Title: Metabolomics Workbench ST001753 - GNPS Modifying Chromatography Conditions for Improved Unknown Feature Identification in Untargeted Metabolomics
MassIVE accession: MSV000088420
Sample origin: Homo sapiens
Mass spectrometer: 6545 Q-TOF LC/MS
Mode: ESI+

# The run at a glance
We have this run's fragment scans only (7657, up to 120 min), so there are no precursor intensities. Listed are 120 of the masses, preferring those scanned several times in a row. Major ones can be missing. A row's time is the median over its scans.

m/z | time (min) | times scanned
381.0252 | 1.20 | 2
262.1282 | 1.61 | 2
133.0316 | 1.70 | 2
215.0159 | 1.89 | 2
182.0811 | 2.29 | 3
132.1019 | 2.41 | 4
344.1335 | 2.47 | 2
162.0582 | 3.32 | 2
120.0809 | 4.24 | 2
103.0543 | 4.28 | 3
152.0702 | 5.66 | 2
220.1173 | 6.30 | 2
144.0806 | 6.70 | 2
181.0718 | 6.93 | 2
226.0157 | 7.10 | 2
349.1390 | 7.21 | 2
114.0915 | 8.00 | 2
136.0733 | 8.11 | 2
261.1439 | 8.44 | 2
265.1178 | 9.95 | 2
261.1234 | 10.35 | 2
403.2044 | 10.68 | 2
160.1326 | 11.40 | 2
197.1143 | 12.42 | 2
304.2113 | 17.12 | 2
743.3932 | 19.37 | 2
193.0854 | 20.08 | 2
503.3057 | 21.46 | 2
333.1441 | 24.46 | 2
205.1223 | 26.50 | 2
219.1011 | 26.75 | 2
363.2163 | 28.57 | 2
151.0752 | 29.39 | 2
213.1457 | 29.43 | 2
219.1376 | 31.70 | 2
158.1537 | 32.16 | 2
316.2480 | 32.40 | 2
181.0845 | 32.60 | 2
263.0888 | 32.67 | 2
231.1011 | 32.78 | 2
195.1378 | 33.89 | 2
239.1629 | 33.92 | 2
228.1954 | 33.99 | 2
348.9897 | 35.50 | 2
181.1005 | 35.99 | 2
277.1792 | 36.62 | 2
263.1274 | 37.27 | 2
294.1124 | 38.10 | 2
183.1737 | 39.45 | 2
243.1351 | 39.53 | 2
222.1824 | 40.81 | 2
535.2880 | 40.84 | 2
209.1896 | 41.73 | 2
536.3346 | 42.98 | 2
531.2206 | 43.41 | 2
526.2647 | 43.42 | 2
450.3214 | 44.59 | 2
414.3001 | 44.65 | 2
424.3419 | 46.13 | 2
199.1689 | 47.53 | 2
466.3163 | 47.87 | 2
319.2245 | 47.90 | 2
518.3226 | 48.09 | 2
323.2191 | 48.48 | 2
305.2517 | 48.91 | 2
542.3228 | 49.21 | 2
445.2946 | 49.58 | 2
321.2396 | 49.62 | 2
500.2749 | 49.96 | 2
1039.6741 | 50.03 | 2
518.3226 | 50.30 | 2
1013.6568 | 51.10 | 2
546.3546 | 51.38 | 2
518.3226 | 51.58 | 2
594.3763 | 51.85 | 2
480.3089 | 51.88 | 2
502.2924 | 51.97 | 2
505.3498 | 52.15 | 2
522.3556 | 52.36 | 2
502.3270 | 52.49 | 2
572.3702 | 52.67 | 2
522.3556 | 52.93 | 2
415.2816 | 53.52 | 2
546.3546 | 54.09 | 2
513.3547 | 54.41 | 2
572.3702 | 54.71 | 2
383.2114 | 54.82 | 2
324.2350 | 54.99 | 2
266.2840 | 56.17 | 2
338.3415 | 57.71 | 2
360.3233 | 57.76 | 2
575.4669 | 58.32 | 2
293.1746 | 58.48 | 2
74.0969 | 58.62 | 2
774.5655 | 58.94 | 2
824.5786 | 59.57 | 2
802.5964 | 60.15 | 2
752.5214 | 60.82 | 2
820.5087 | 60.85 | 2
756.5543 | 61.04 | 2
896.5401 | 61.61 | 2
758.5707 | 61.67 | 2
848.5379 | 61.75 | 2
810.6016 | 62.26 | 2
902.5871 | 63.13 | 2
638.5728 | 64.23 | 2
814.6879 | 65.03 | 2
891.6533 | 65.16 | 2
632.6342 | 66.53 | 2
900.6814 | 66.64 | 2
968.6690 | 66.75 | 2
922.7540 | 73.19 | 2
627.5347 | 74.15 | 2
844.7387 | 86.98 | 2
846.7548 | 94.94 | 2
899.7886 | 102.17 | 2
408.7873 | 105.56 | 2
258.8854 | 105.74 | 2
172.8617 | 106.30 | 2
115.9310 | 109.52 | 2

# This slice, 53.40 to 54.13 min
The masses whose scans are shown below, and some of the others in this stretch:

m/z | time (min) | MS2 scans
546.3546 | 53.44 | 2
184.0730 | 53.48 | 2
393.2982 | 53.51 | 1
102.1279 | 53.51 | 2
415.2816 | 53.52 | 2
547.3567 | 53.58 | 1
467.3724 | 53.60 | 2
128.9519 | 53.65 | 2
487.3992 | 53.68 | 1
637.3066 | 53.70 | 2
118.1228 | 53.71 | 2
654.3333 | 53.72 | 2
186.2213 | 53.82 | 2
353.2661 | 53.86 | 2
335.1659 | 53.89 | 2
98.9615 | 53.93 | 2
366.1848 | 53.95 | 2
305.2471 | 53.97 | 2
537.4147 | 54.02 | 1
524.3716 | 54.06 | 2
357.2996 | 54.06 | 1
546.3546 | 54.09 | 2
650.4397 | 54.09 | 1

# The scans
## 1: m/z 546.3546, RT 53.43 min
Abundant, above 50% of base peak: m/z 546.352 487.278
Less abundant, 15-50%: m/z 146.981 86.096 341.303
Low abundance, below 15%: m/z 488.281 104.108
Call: C26H54NNaO7P+; most likely C26H54NO7P as [M+Na]+. No structure assigned. Estimated probability 0.97. Likely class: Glycerophospholipids.

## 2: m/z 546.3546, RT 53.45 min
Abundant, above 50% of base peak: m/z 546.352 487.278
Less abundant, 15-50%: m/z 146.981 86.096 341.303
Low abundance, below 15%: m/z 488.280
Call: C26H54NNaO7P+; most likely C26H54NO7P as [M+Na]+. No structure assigned. Estimated probability 0.97.

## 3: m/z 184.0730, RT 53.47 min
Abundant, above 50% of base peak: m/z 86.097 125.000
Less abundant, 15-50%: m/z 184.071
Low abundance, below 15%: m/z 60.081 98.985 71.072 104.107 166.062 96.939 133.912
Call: The ion is C5H15NO4P+. Estimated probability 1.00.

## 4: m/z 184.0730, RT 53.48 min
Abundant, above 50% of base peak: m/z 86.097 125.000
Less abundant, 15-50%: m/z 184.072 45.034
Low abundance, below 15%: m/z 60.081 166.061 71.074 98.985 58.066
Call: The ion is C5H15NO4P+. Estimated probability 1.00.

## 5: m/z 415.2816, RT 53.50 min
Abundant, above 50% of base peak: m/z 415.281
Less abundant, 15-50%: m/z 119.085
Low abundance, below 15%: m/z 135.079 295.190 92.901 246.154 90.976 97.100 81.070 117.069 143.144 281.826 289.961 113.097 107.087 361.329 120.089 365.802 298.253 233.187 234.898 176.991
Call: The ion is C24H40NaO4+. Estimated probability 0.98.
Possible structures for C24H40O4 [M+Na]+ (probability):
- Deoxycholic acid, CC(CCC(=O)O)C1CCC2C3CCC4CC(O)CCC4(C)C3CC(O)C12C, p=0.11
- ChenoDeoxyCholic acid, CC(CCC(=O)O)C1CCC2C3C(O)CC4CC(O)CCC4(C)C3CCC12C, p=0.10
- something else, p=0.79

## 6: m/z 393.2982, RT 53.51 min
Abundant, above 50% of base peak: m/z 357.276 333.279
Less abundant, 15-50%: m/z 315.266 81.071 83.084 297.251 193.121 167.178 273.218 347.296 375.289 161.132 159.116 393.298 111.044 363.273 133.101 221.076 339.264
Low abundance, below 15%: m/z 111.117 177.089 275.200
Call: Neutral losses: 2 H2O to 357.276. Best ion formula, uncertain: C24H41O4+. Estimated probability 0.84.

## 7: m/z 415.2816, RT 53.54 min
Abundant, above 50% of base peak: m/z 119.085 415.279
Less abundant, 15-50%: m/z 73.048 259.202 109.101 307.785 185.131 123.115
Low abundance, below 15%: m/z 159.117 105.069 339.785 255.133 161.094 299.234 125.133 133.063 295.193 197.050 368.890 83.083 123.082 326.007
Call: Best ion formula, uncertain: C24H40NaO4+. Estimated probability 0.67.

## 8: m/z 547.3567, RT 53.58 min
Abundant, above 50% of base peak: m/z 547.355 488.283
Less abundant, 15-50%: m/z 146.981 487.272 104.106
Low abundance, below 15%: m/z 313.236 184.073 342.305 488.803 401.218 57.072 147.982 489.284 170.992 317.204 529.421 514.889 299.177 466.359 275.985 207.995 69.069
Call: Neutral losses: C3H9N to 488.283. Low-mass fragments fit 104.106 C5H14NO+.

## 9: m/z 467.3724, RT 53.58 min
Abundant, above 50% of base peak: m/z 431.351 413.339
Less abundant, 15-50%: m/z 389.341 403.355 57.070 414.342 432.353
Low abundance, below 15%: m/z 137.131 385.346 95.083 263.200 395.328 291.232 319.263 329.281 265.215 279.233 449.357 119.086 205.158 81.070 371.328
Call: The ion is C28H51O5+. Estimated probability 0.99.

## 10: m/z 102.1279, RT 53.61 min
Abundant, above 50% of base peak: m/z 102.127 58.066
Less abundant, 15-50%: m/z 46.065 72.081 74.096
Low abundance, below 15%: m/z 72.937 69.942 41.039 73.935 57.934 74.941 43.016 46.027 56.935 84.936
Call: C6H16N+; most likely C6H15N as [M+H]+. No structure assigned. Estimated probability 0.96.
Possible structures for C6H15N [M+H]+ (probability):
- Triethylamine, CCN(CC)CC, p=0.47
- something else, p=0.53

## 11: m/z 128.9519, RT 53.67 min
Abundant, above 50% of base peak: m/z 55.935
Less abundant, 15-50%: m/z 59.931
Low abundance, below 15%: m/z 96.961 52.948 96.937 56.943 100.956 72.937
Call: Likely inorganic or metal-containing ion. Estimated probability 0.80.

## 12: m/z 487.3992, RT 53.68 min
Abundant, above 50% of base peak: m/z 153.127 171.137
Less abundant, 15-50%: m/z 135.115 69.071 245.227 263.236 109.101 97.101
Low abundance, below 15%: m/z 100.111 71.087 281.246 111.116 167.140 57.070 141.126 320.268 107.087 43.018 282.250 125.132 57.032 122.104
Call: C28H55O6+; most likely C28H54O6 as [M+H]+. No structure assigned. Estimated probability 0.91.

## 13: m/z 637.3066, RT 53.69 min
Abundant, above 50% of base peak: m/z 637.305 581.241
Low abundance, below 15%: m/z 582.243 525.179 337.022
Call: Neutral losses: C4H8 to 581.241. Ranked ion formulas (unconfirmed): C29H49O15+ 0.77. If right, neutral C29H48O15, [M+H]+.

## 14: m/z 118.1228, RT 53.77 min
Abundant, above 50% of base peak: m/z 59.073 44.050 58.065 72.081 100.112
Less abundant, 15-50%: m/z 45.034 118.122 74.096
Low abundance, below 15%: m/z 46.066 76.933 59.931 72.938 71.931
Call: Neutral losses: H2O to 100.112, C2H6O to 72.081. [M+H]+ of C6H15NO, probably N,N-Diethylethanolamine, CCN(CC)CCO. Estimated probability 0.80.
Possible structures for C6H15NO [M+H]+ (probability):
- N,N-Diethylethanolamine, CCN(CC)CCO, p=0.80
- something else, p=0.20

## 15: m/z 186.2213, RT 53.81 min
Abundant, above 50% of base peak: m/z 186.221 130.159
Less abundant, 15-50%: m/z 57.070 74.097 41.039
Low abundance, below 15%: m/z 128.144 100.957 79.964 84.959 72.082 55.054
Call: The ion is C12H28N+. Estimated probability 1.00. Likely class: Organonitrogen compounds.

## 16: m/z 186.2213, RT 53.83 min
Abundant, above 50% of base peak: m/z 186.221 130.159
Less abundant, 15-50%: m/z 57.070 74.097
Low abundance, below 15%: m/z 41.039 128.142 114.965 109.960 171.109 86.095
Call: The ion is C12H28N+. Estimated probability 1.00.

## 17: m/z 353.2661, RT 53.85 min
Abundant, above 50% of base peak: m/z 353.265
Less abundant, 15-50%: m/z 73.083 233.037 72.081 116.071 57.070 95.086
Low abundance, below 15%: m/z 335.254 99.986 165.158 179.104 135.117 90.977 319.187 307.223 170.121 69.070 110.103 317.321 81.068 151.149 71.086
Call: Neutral losses: C2H6O to 307.223. Low-mass fragments fit 135.117 C10H15+, 116.071 C5H10NO2+, 95.086 C7H11+, 72.081 C4H10N+, 57.070 C4H9+.

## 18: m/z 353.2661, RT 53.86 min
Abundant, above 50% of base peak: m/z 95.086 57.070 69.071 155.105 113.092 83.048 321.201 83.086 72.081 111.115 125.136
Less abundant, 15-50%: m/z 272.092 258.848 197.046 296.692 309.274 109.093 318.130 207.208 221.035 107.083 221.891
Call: Neutral losses: C6H10O4 to 207.208. Low-mass fragments fit 95.086 C7H11+, 83.086 C6H11+, 72.081 C4H10N+, 57.070 C4H9+.

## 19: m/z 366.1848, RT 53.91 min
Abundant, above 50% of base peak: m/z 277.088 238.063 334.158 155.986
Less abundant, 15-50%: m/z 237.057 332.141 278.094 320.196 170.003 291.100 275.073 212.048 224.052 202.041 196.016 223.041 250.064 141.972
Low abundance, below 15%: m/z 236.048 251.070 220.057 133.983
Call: Neutral losses: CH4O to 334.158. Ranked ion formulas (unconfirmed): C18H28N3O3S+ 0.18.

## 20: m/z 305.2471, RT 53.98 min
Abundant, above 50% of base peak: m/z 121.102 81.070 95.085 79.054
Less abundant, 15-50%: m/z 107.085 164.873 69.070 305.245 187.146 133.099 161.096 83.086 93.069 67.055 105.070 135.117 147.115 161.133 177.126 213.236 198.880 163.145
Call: A weak lead: FA 20:4, C20H32O2, [M+H]+. Estimated probability 0.51.

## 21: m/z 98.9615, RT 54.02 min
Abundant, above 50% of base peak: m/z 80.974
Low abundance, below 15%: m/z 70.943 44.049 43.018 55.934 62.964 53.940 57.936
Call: Likely inorganic or metal-containing ion. Estimated probability 0.80.

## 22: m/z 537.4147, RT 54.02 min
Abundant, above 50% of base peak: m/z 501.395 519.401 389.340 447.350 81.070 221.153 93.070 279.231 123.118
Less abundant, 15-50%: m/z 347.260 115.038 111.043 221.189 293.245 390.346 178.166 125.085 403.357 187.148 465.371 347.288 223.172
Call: Best ion formula, uncertain: C32H57O6+. Estimated probability 0.84.

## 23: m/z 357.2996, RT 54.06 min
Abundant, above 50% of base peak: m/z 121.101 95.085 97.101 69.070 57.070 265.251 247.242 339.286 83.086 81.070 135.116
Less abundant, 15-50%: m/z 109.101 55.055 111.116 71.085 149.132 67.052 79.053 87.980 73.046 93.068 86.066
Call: Lipid MG 18:1 (C21H40O4, [M+H]+); chains and positions are not fixed. Estimated probability 0.93.

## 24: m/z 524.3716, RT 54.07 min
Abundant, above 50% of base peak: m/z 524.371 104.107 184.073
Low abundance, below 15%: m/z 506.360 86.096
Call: Level 3: LPC 18:0 | C26H54NO7P | [M+H]+. Branching and the place of the chain on the backbone are not determined.

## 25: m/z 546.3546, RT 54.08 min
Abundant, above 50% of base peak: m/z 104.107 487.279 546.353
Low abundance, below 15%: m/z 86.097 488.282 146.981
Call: Elutes with scan 24, and together they fit one molecule, C26H54NO7P, as [M+H]+ there and [M+Na]+ here. [M+Na]+ of LPC 18:0, C26H54NO7P; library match, given at the level the spectrum supports.

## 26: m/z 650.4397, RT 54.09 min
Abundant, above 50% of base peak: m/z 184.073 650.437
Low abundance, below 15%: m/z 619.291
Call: C33H65NO9P+; most likely C33H64NO9P as [M+H]+. No structure assigned. Estimated probability 0.89.

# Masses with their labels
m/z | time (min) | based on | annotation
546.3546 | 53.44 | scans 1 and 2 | probably C26H54NO7P [M+Na]+
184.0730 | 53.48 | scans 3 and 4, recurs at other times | C5H15NO4P+ (perhaps background, or a peak's tail)
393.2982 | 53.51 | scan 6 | tentatively C24H41O4+
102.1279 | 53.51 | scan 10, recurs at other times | probably C6H15N [M+H]+ (perhaps background, or a peak's tail)
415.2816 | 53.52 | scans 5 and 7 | C24H40NaO4+
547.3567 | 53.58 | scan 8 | unknown
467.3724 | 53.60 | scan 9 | C28H51O5+
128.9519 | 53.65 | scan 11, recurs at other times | probably an inorganic or metal-containing ion (perhaps background, or a peak's tail)
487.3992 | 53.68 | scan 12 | probably C28H54O6 [M+H]+
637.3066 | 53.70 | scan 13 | unknown
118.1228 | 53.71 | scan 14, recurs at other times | likely N,N-Diethylethanolamine, C6H15NO [M+H]+, usually a lab contaminant (perhaps background, or a peak's tail)
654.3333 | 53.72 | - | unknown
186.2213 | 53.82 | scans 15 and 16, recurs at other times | C12H28N+ (perhaps background, or a peak's tail)
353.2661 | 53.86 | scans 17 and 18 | unknown
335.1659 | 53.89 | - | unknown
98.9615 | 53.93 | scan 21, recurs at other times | probably an inorganic or metal-containing ion (perhaps background, or a peak's tail)
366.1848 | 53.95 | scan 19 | unknown
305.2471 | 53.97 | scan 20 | tentatively FA 20:4, C20H32O2 [M+H]+
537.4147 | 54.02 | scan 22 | tentatively C32H57O6+
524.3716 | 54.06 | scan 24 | LPC 18:0, C26H54NO7P [M+H]+
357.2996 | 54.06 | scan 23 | MG 18:1, C21H40O4 [M+H]+
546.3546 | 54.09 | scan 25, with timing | probably [M+Na]+ of the molecule that gives 524.3716 (LPC 18:0)
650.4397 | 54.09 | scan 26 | probably C33H64NO9P [M+H]+

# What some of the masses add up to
- At 54.06 min, 2 masses probably come from one molecule, LPC 18:0 (C26H54NO7P): 524.3716 [M+H]+ and 546.3546 [M+Na]+.